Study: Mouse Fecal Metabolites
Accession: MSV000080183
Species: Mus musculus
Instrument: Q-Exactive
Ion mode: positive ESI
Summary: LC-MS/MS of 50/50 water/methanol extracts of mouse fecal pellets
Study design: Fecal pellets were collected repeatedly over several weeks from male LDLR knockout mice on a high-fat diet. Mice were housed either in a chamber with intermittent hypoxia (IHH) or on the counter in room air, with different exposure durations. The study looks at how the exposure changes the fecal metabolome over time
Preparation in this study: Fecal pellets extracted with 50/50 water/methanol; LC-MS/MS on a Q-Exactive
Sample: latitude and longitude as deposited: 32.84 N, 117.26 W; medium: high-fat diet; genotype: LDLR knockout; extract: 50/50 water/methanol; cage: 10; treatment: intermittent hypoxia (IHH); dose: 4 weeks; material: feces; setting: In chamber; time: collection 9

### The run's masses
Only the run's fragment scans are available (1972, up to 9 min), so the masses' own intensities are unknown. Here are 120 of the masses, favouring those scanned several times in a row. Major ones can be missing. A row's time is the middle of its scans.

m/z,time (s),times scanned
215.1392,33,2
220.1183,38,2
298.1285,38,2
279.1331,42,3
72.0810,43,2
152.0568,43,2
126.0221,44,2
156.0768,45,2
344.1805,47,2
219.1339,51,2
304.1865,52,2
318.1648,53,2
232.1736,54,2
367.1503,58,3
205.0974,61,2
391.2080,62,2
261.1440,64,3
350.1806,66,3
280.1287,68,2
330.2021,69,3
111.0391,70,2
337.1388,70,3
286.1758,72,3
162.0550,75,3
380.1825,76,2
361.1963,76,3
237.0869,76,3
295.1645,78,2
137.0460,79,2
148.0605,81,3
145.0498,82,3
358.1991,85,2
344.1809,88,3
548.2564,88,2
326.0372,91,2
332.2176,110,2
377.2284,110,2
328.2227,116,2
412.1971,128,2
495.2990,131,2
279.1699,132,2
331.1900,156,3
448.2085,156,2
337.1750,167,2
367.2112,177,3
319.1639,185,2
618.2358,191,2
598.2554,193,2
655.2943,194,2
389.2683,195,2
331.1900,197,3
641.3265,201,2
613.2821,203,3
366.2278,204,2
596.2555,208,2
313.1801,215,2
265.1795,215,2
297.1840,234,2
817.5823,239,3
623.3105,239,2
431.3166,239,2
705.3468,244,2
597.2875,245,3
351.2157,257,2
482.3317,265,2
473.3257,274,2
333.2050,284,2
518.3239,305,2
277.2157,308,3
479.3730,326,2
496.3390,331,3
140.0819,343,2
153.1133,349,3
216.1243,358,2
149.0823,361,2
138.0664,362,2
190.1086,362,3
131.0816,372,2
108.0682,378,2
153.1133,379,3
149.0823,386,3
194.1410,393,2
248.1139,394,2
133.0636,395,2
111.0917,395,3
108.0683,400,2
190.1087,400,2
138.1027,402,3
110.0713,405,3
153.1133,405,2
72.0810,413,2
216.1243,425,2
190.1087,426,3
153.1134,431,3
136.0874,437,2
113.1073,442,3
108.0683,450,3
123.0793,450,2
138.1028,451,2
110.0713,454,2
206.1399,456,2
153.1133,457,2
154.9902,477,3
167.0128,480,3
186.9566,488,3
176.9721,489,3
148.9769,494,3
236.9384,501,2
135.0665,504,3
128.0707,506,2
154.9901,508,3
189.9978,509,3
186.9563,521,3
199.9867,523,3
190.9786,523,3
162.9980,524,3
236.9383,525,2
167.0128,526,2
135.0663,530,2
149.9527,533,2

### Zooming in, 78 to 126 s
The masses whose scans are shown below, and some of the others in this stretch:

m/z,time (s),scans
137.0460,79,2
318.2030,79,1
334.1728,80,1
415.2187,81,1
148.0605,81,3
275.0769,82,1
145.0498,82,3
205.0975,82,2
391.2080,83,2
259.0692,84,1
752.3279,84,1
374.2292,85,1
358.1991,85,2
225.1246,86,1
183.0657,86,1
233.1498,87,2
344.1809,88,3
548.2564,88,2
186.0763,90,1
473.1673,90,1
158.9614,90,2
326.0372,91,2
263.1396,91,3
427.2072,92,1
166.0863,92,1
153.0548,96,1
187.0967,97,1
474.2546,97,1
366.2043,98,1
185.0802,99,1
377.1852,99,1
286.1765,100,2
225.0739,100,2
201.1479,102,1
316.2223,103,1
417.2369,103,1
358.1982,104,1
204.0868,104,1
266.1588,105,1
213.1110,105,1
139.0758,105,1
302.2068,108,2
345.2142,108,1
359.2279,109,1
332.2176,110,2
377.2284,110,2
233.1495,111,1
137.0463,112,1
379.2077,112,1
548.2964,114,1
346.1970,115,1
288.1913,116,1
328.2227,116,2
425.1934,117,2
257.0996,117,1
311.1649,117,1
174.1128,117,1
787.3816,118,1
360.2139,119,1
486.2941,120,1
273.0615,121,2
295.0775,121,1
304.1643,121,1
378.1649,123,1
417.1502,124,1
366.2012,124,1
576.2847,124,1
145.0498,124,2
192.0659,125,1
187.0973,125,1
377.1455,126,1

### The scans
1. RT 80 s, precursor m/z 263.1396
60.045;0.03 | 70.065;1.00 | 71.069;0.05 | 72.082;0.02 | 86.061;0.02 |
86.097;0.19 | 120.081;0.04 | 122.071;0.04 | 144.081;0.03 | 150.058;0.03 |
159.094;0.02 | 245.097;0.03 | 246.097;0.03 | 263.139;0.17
Likely Prolylyphenylalanine, O=C(O)C(Cc1ccccc1)NC(=O)C1CCCN1 or a close isomer (C14H18N2O3, [M+H]+). Confidence 0.79. Class: Carboxylic acids and derivatives.
Peaks:
- m/z 70.065 C4H8N+
- m/z 86.097 C5H12N+
- m/z 120.081 C8H10N+
- m/z 263.139 precursor

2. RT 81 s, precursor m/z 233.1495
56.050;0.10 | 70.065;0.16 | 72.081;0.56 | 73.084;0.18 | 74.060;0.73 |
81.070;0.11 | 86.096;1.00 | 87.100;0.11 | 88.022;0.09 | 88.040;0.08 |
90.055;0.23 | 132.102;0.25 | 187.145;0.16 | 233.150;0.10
The ion is C10H21N2O4+. Confidence 1.00. Class: Carboxylic acids and derivatives.
Peaks:
- m/z 56.050 C3H6N+
- m/z 70.065 C4H8N+
- m/z 72.081 C4H10N+
- m/z 74.060 C3H8NO+
- m/z 81.070 C6H9+
- m/z 86.096 C5H12N+
- m/z 88.040 C3H6NO2+
- m/z 90.055 C3H8NO2+
- m/z 132.102 C6H14NO2+
- m/z 187.145 C9H19N2O2+
- m/z 233.150 precursor

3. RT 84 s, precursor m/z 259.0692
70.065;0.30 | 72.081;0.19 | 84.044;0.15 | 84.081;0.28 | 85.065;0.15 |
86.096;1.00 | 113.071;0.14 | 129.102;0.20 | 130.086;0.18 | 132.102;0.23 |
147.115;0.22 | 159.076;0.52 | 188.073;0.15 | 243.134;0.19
The ion is C11H12N2NaO4+. This ion alone may not settle the call.

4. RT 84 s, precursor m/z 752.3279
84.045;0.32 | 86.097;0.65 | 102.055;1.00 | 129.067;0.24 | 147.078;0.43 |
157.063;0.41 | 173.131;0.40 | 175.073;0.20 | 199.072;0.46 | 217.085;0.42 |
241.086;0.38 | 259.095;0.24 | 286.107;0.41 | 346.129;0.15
Best ion formula, uncertain: C29H50N7O16+. Confidence 0.62.
Peaks:
- m/z 84.045 C4H6NO+
- m/z 86.097 C5H12N+
- m/z 102.055 C4H8NO2+
- m/z 175.073 C7H7N6+
- m/z 241.086 C15H13O3+

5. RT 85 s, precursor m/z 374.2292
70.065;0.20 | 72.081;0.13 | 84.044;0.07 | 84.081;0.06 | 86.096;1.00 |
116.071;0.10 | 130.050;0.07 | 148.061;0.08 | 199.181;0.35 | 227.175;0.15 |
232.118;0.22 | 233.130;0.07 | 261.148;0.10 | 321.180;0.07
Tentatively Ile-Ile-Glu, CCC(C)C(N)C(=O)NC(C(=O)NC(CCC(=O)O)C(=O)O)C(C)CC or a related isomer (C17H31N3O6, [M+H]+). Confidence 0.51.
Peaks:
- m/z 70.065 C4H8N+
- m/z 72.081 C4H10N+
- m/z 84.044 C4H6NO+
- m/z 84.081 C5H10N+
- m/z 86.096 C5H12N+
- m/z 116.071 C5H10NO2+
- m/z 130.050 C5H8NO3+
- m/z 148.061 C5H10NO4+
- m/z 199.181 C11H23N2O+
- m/z 227.175 C12H23N2O2+
- m/z 232.118 C10H18NO5+
- m/z 261.148 C16H21O3+
- m/z 321.180 C17H25N2O4+
Possible structures for C17H31N3O6 [M+H]+ (probability):
- Ile-Ile-Glu, CCC(C)C(N)C(=O)NC(C(=O)NC(CCC(=O)O)C(=O)O)C(C)CC 0.16
- Leu-Leu-Glu, CC(C)CC(N)C(=O)NC(CC(C)C)C(=O)NC(CCC(=O)O)C(=O)O 0.10
- Ile-Leu-Glu, CCC(C)C(N)C(=O)NC(CC(C)C)C(=O)NC(CCC(=O)O)C(=O)O 0.07
- Leu-Ile-Glu, CCC(C)C(NC(=O)C(N)CC(C)C)C(=O)NC(CCC(=O)O)C(=O)O 0.05
- none of these 0.62

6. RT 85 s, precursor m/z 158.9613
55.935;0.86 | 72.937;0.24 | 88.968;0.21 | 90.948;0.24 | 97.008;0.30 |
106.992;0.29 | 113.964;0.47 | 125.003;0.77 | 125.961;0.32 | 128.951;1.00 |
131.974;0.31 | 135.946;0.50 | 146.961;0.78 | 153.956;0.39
Likely salt cluster ion. Confidence 0.80.

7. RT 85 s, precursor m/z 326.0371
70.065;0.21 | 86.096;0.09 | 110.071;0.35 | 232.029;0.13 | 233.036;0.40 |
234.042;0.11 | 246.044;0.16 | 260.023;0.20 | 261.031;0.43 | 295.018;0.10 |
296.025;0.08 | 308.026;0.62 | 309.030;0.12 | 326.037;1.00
Likely Urothion, CSc1c(C(O)CO)sc2nc3nc(N)[nH]c(=O)c3nc12 (C11H11N5O3S2, [M+H]+). Confidence 0.77. Class: Pteridines and derivatives.
Peaks:
- m/z 70.065 C4H8N+
- m/z 110.071 C5H8N3+
- m/z 232.029 C9H6N5OS+
- m/z 246.044 C10H8N5OS+
- m/z 260.023 C10H6N5O2S+
- m/z 308.026 C11H10N5O2S2+
- m/z 326.037 precursor
Possible structures for C11H11N5O3S2 [M+H]+ (probability):
- Urothion, CSc1c(C(O)CO)sc2nc3nc(N)[nH]c(=O)c3nc12 0.77
- none of these 0.23

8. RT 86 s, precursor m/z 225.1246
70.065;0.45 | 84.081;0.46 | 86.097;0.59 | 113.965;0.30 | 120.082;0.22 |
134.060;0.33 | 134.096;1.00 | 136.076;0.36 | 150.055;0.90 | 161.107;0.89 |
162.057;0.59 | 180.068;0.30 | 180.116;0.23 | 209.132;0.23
Likely formula C11H16N2O3 ([M+H]+, ion C11H17N2O3+). A better scan would help confirm this. Confidence 0.73.
Peaks:
- m/z 70.065 C4H8N+
- m/z 84.081 C5H10N+
- m/z 86.097 C5H12N+
- m/z 134.060 C8H8NO+
- m/z 134.096 C9H12N+
- m/z 136.076 C8H10NO+
- m/z 150.055 C8H8NO2+
- m/z 161.107 C10H13N2+
Possible structures for C11H16N2O3 [M+H]+ (probability):
- 2-amino-6-(2-formylpyrrol-1-yl)hexanoic acid, NC(CCCCn1cccc1C=O)C(=O)O 0.16
- O=CNC(CCCCn1cccc1)C(=O)O (in silico) 0.04
- none of these 0.80

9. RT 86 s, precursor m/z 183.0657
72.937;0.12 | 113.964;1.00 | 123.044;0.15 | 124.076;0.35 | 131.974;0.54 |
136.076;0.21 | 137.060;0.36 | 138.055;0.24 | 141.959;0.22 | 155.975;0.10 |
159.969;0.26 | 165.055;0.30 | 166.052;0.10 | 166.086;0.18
Likely formula C9H10O4 ([M+H]+, ion C9H11O4+). Much of the strong signal is not assigned to this ion.

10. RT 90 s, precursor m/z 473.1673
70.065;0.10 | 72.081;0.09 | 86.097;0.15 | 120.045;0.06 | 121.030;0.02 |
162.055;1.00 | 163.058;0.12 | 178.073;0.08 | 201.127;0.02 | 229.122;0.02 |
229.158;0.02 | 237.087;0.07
[2M+H]+ of C11H12N2O4; best candidate, uncertain: 2-[(4-acetamidobenzoyl)amino]acetic acid, CC(=O)Nc1ccc(C(=O)NCC(=O)O)cc1. Confidence 0.66. Class: Benzene and substituted derivatives. This ion alone may not settle the call.
Peaks:
- m/z 70.065 C4H8N+
- m/z 72.081 C4H10N+
- m/z 86.097 C5H12N+
- m/z 120.045 C7H6NO+
- m/z 162.055 C9H8NO2+
- m/z 237.087 C11H13N2O4+

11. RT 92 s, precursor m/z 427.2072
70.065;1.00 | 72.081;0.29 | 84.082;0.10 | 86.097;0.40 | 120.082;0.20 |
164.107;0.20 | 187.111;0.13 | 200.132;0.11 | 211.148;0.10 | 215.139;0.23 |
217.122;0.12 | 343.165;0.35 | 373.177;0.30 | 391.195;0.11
Precursor loses 3 H2O to 373.177. By mass alone: 86.097 C5H12N+, 84.082 C5H10N+, 72.081 C4H10N+, 70.065 C4H8N+. Commonly read as 86.097 (leucine or isoleucine immonium), 70.065 (proline immonium), though other structures fit.

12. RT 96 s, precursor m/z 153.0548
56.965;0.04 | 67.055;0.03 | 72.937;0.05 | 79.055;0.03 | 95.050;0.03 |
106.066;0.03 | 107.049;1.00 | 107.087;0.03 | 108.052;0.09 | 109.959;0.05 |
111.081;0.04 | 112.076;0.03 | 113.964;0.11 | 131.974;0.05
Likely formula C8H8O3 ([M+H]+, ion C8H9O3+). Confidence 0.96.
Peaks:
- m/z 107.049 C7H7O+
Possible structures for C8H8O3 [M+H]+ (probability):
- 3-Hydroxyphenylacetic acid, O=C(O)Cc1cccc(O)c1 0.11
- 4-hydroxyphenylacetic acid, O=C(O)Cc1ccc(O)cc1 0.08
- Phenoxyacetic acid, O=C(O)COc1ccccc1 0.03
- 2-Hydroxyphenylacetic acid, O=C(O)Cc1ccccc1O 0.03
- none of these 0.75

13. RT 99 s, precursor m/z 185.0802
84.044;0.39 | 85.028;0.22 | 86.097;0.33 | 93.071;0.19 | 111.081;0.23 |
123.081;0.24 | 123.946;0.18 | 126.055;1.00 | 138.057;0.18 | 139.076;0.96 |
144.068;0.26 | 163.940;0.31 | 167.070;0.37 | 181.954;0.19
Precursor loses H2O to 167.070, CH2O2 to 139.076, C2H2O3 to 111.081. By mass alone: 93.071 C7H9+, 85.028 C4H5O2+.

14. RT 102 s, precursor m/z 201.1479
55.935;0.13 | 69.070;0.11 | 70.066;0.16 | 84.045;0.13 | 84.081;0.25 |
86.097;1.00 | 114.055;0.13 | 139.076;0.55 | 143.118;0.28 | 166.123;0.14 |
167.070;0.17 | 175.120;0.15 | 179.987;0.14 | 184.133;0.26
By mass alone: 69.070 C5H9+.

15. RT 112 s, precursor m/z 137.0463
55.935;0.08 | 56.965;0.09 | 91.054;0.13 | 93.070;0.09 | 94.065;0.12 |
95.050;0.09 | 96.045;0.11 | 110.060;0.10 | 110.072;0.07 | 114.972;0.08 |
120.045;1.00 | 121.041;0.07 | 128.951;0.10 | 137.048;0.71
By mass alone: 95.050 C6H7O+, 91.054 C7H7+.

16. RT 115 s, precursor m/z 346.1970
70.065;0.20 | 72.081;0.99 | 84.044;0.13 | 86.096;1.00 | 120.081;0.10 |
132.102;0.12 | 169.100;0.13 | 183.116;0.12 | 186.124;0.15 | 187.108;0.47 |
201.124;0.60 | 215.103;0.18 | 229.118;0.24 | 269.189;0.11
Likely formula C15H27N3O6 ([M+H]+, ion C15H28N3O6+). Confidence 0.96. Class: Polypeptides.
Peaks:
- m/z 70.065 C4H8N+
- m/z 72.081 C4H10N+
- m/z 84.044 C4H6NO+
- m/z 86.096 C5H12N+
- m/z 120.081 C8H10N+
- m/z 132.102 C6H14NO2+
- m/z 169.100 C13H13+
- m/z 183.116 C14H15+
- m/z 186.124 C8H16N3O2+
- m/z 187.108 C8H15N2O3+
- m/z 201.124 C9H17N2O3+
- m/z 215.103 C9H15N2O4+
- m/z 229.118 C10H17N2O4+
Possible structures for C15H27N3O6 [M+H]+ (probability):
- Val-Asp-Ile, CCC(C)C(NC(=O)C(CC(=O)O)NC(=O)C(N)C(C)C)C(=O)O 0.09
- Val-Asp-Leu, CC(C)CC(NC(=O)C(CC(=O)O)NC(=O)C(N)C(C)C)C(=O)O 0.07
- none of these 0.84

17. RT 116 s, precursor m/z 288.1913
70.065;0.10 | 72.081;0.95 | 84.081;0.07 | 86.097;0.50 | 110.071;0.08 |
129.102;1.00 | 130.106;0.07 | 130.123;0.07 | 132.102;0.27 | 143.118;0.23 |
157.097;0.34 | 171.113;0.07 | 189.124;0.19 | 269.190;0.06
Likely formula C13H25N3O4 ([M+H]+, ion C13H26N3O4+). Confidence 0.95. Class: Carboxylic acids and derivatives.
Peaks:
- m/z 70.065 C4H8N+
- m/z 72.081 C4H10N+
- m/z 84.081 C5H10N+
- m/z 86.097 C5H12N+
- m/z 110.071 C5H8N3+
- m/z 129.102 C6H13N2O+
- m/z 130.123 C7H16NO+
- m/z 132.102 C6H14NO2+
- m/z 143.118 C7H15N2O+
- m/z 157.097 C7H13N2O2+
- m/z 171.113 C8H15N2O2+
- m/z 189.124 C8H17N2O3+
Possible structures for C13H25N3O4 [M+H]+ (probability):
- Gly-Val-Leu, CC(C)CC(NC(=O)C(NC(=O)CN)C(C)C)C(=O)O 0.32
- Gly-Val-Ile, CCC(C)C(NC(=O)C(NC(=O)CN)C(C)C)C(=O)O 0.07
- none of these 0.61

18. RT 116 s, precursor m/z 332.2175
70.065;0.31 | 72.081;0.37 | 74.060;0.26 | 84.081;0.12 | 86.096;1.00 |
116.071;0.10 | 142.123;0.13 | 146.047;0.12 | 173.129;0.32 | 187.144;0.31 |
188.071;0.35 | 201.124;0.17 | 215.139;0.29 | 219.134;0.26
Likely formula C15H29N3O5 ([M+H]+, ion C15H30N3O5+). Confidence 0.94.
Peaks:
- m/z 70.065 C4H8N+
- m/z 72.081 C4H10N+
- m/z 74.060 C3H8NO+
- m/z 84.081 C5H10N+
- m/z 86.096 C5H12N+
- m/z 116.071 C5H10NO2+
- m/z 142.123 C8H16NO+
- m/z 173.129 C8H17N2O2+
- m/z 187.144 C9H19N2O2+
- m/z 201.124 C9H17N2O3+
- m/z 215.139 C10H19N2O3+
- m/z 219.134 C9H19N2O4+

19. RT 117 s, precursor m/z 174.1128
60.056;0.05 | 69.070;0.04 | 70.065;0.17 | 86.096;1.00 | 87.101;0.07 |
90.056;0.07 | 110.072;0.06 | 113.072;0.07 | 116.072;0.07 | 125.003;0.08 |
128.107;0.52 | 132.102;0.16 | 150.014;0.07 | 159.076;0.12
Likely formula C8H15NO3 ([M+H]+, ion C8H16NO3+). Confidence 0.96. Class: Carboxylic acids and derivatives.
Peaks:
- m/z 69.070 C5H9+
- m/z 70.065 C4H8N+
- m/z 86.096 C5H12N+
- m/z 90.056 C3H8NO2+
- m/z 128.107 C7H14NO+
- m/z 132.102 C6H14NO2+
Possible structures for C8H15NO3 [M+H]+ (probability):
- N-acetyl-l-leucine, CC(=O)NC(CC(C)C)C(=O)O 0.23
- N-Acetyl-allo-isoleucine, CCC(C)C(NC(C)=O)C(=O)O 0.12
- N-acetyl-d-norleucine, CCCCC(NC(C)=O)C(=O)O 0.10
- none of these 0.55

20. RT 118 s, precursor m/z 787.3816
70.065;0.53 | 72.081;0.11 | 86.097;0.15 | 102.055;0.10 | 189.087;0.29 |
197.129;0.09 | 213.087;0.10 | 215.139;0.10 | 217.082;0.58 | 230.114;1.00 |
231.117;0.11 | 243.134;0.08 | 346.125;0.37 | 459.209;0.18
Likely formula C33H54N8O14 ([M+H]+, ion C33H55N8O14+). Confidence 0.93. Class: Carboxylic acids and derivatives.
Peaks:
- m/z 70.065 C4H8N+
- m/z 72.081 C4H10N+
- m/z 86.097 C5H12N+
- m/z 102.055 C4H8NO2+
- m/z 197.129 C10H17N2O2+
- m/z 215.139 C10H19N2O3+
Possible structures for C33H54N8O14 [M+H]+ (probability):
- CCC(C)C(NC(=O)C(CCC(=O)O)NC(=O)C(CCC(=O)O)NC(=O)C(N)CO)C(=O)NC(C(=O)N1CCCC1C(=O)NC(CC(N)=O)C(=O)O)C(C)C (in silico) 0.11
- none of these 0.89

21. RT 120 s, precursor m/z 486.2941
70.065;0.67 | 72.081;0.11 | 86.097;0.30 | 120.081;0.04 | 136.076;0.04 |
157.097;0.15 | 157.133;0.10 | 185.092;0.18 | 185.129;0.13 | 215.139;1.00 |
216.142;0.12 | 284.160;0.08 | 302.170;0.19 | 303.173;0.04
Likely formula C22H39N5O7 ([M+H]+, ion C22H40N5O7+). Confidence 0.99. Class: Polypeptides.
Peaks:
- m/z 70.065 C4H8N+
- m/z 72.081 C4H10N+
- m/z 86.097 C5H12N+
- m/z 157.097 C7H13N2O2+
- m/z 157.133 C8H17N2O+
- m/z 185.092 C8H13N2O3+
- m/z 185.129 C9H17N2O2+
- m/z 215.139 C10H19N2O3+
- m/z 284.160 C13H22N3O4+
- m/z 302.170 C13H24N3O5+
Possible structures for C22H39N5O7 [M+H]+ (probability):
- CC(C)CC(NC(=O)C(C)N)C(=O)NC(CO)C(=O)N1CCCC1C(=O)NC(C(=O)O)C(C)C (in silico) 0.06
- CC(C)CC(N)C(=O)NC(C)C(=O)NC(CO)C(=O)N1CCCC1C(=O)NC(C(=O)O)C(C)C (in silico) 0.06
- none of these 0.88

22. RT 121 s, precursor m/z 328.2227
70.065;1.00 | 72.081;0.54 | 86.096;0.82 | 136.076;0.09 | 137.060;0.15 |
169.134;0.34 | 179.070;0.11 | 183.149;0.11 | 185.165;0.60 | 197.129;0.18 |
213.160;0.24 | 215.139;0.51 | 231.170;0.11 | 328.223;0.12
Likely formula C16H29N3O4 ([M+H]+, ion C16H30N3O4+). Confidence 0.99. Class: Carboxylic acids and derivatives.
Peaks:
- m/z 70.065 C4H8N+
- m/z 72.081 C4H10N+
- m/z 86.096 C5H12N+
- m/z 136.076 C8H10NO+
- m/z 137.060 C8H9O2+
- m/z 169.134 C9H17N2O+
- m/z 179.070 C10H11O3+
- m/z 183.149 C10H19N2O+
- m/z 185.165 C10H21N2O+
- m/z 197.129 C10H17N2O2+
- m/z 213.160 C11H21N2O2+
- m/z 215.139 C10H19N2O3+
- m/z 231.170 C11H23N2O3+
- m/z 328.223 precursor
Possible structures for C16H29N3O4 [M+H]+ (probability):
- Ile-Val-Pro, CCC(C)C(N)C(=O)NC(C(=O)N1CCCC1C(=O)O)C(C)C 0.08
- Leu-Val-Pro, CC(C)CC(N)C(=O)NC(C(=O)N1CCCC1C(=O)O)C(C)C 0.05
- none of these 0.87

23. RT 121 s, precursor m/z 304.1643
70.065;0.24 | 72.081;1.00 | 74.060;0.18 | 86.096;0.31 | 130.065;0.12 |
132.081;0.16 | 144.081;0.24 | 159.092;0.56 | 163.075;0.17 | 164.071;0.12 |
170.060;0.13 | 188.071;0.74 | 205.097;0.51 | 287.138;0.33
Tentative: Val-trp (C16H21N3O3, [M+H]+), CC(C)C(N)C(=O)NC(Cc1c[nH]c2ccccc12)C(=O)O, or a close isomer. Belongs to Carboxylic acids and derivatives.
Peaks:
- m/z 70.065 C4H8N+
- m/z 72.081 C4H10N+
- m/z 74.060 C3H8NO+
- m/z 86.096 C5H12N+
- m/z 130.065 C9H8N+
- m/z 132.081 C9H10N+
- m/z 144.081 C10H10N+
- m/z 159.092 C10H11N2+
- m/z 163.075 C10H11O2+
- m/z 170.060 C11H8NO+
- m/z 188.071 C11H10NO2+
- m/z 205.097 C11H13N2O2+
- m/z 287.138 C16H19N2O3+

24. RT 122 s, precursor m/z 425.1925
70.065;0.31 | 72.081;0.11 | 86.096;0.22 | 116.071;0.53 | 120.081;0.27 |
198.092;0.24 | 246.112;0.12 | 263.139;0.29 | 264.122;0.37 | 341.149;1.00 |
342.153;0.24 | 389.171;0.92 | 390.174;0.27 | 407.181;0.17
Likely formula C20H28N2O8 ([M+H]+, ion C20H29N2O8+). Confidence 0.94. Class: Carboxylic acids and derivatives.
Peaks:
- m/z 70.065 C4H8N+
- m/z 72.081 C4H10N+
- m/z 86.096 C5H12N+
- m/z 116.071 C5H10NO2+
- m/z 120.081 C8H10N+
- m/z 198.092 C13H12NO+
- m/z 246.112 C14H16NO3+
- m/z 263.139 C14H19N2O3+
- m/z 264.122 C14H18NO4+
- m/z 341.149 C19H21N2O4+
- m/z 389.171 C20H25N2O6+
- m/z 407.181 C20H27N2O7+
Possible structures for C20H28N2O8 [M+H]+ (probability):
- O=C(CNC(Cc1ccccc1)C(=O)N1CCCC1C(=O)O)C(O)C(O)C(O)CO (in silico) 0.13
- O=C(O)C1CCCN1C(=O)C(Cc1ccccc1)NCC1(O)OC(CO)C(O)C1O (in silico) 0.04
- none of these 0.83

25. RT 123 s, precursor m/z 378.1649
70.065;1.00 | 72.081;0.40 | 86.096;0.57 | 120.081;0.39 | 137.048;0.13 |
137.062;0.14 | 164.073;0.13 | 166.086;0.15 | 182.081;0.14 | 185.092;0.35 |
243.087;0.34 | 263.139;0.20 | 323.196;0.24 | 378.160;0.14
Likely Pro-Asp-Phe, O=C(O)CC(NC(=O)C1CCCN1)C(=O)NC(Cc1ccccc1)C(=O)O or a close isomer (C18H23N3O6, [M+H]+). A better scan would help confirm this. Confidence 0.71.
Peaks:
- m/z 70.065 C4H8N+
- m/z 72.081 C4H10N+
- m/z 86.096 C5H12N+
- m/z 120.081 C8H10N+
- m/z 166.086 C9H12NO2+
- m/z 182.081 C9H12NO3+
- m/z 185.092 C8H13N2O3+
- m/z 243.087 C11H15O6+
- m/z 263.139 C14H19N2O3+

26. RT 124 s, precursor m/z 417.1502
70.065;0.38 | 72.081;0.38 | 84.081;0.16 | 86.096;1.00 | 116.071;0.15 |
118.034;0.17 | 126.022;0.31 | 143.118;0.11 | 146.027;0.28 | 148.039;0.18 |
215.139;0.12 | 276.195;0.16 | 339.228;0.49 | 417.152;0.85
By mass alone: 116.071 C5H10NO2+, 86.096 C5H12N+, 84.081 C5H10N+, 72.081 C4H10N+, 70.065 C4H8N+. Commonly read as 86.096 (leucine or isoleucine immonium), 84.081 (lysine or pipecolate immonium), 70.065 (proline immonium), though other structures fit.

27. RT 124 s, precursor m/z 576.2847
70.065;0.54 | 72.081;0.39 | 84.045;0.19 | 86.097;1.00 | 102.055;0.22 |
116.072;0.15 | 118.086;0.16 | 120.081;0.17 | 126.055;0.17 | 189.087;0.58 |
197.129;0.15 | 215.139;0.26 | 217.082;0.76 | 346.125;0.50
Likely formula C24H41N5O11 ([M+H]+, ion C24H42N5O11+). Confidence 0.97. Class: Carboxylic acids and derivatives.
Peaks:
- m/z 70.065 C4H8N+
- m/z 72.081 C4H10N+
- m/z 84.045 C4H6NO+
- m/z 86.097 C5H12N+
- m/z 102.055 C4H8NO2+
- m/z 118.086 C5H12NO2+
- m/z 120.081 C8H10N+
- m/z 126.055 C6H8NO2+
- m/z 189.087 C7H13N2O4+
- m/z 197.129 C10H17N2O2+
- m/z 215.139 C10H19N2O3+
- m/z 217.082 C8H13N2O5+
- m/z 346.125 C13H20N3O8+

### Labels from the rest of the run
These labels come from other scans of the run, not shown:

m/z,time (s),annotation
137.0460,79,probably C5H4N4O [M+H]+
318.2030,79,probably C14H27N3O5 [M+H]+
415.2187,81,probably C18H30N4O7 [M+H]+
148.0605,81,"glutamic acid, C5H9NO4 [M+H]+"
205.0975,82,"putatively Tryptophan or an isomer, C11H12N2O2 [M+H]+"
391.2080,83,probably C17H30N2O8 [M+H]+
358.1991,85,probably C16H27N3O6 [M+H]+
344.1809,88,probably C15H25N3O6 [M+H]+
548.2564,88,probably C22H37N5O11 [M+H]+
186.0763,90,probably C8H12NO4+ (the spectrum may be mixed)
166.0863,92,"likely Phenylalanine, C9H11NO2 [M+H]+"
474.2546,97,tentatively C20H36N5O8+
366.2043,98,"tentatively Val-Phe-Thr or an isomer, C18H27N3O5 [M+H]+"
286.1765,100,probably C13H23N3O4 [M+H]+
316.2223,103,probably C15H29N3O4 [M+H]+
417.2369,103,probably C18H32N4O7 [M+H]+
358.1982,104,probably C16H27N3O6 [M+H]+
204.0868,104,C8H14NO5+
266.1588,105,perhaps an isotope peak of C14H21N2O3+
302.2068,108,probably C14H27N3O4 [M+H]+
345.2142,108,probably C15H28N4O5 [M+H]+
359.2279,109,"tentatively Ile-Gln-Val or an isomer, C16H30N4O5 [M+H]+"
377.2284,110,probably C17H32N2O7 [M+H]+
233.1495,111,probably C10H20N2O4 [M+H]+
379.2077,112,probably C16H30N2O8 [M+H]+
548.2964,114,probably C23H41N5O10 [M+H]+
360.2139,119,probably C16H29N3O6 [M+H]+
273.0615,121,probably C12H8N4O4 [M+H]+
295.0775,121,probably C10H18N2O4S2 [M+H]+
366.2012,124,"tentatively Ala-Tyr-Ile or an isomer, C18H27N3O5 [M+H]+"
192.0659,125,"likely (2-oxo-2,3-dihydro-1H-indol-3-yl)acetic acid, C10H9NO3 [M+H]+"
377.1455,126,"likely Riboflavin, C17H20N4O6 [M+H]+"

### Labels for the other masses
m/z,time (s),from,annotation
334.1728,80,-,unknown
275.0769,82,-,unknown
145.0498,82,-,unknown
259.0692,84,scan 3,probably C11H12N2NaO4+
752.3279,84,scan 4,tentatively C29H50N7O16+
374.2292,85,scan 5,"tentatively Ile-Ile-Glu or an isomer, C17H31N3O6 [M+H]+"
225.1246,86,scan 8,probably C11H16N2O3 [M+H]+
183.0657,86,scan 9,probably C9H10O4 [M+H]+ (the spectrum may be mixed)
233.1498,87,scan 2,C10H21N2O4+
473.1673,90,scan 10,"tentatively 2-[(4-acetamidobenzoyl)amino]acetic acid, C11H12N2O4 [2M+H]+"
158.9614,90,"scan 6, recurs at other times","probably a salt cluster ion (perhaps background, or a peak's tail)"
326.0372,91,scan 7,"likely Urothion, C11H11N5O3S2 [M+H]+"
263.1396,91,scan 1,"likely Prolylyphenylalanine or an isomer, C14H18N2O3 [M+H]+"
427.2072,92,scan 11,unknown
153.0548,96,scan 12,probably C8H8O3 [M+H]+
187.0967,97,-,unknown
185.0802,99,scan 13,unknown
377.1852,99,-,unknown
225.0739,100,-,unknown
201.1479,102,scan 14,unknown
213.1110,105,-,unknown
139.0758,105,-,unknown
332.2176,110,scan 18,probably C15H29N3O5 [M+H]+
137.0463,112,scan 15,unknown
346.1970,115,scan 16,probably C15H27N3O6 [M+H]+
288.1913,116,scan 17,probably C13H25N3O4 [M+H]+
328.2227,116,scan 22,probably C16H29N3O4 [M+H]+
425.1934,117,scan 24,probably C20H28N2O8 [M+H]+
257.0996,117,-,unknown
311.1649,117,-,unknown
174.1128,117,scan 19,probably C8H15NO3 [M+H]+
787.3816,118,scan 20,probably C33H54N8O14 [M+H]+
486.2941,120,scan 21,probably C22H39N5O7 [M+H]+
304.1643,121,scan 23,"tentatively Val-trp or an isomer, C16H21N3O3 [M+H]+"
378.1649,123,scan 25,"likely Pro-Asp-Phe or an isomer, C18H23N3O6 [M+H]+"
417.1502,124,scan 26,unknown
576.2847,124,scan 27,probably C24H41N5O11 [M+H]+
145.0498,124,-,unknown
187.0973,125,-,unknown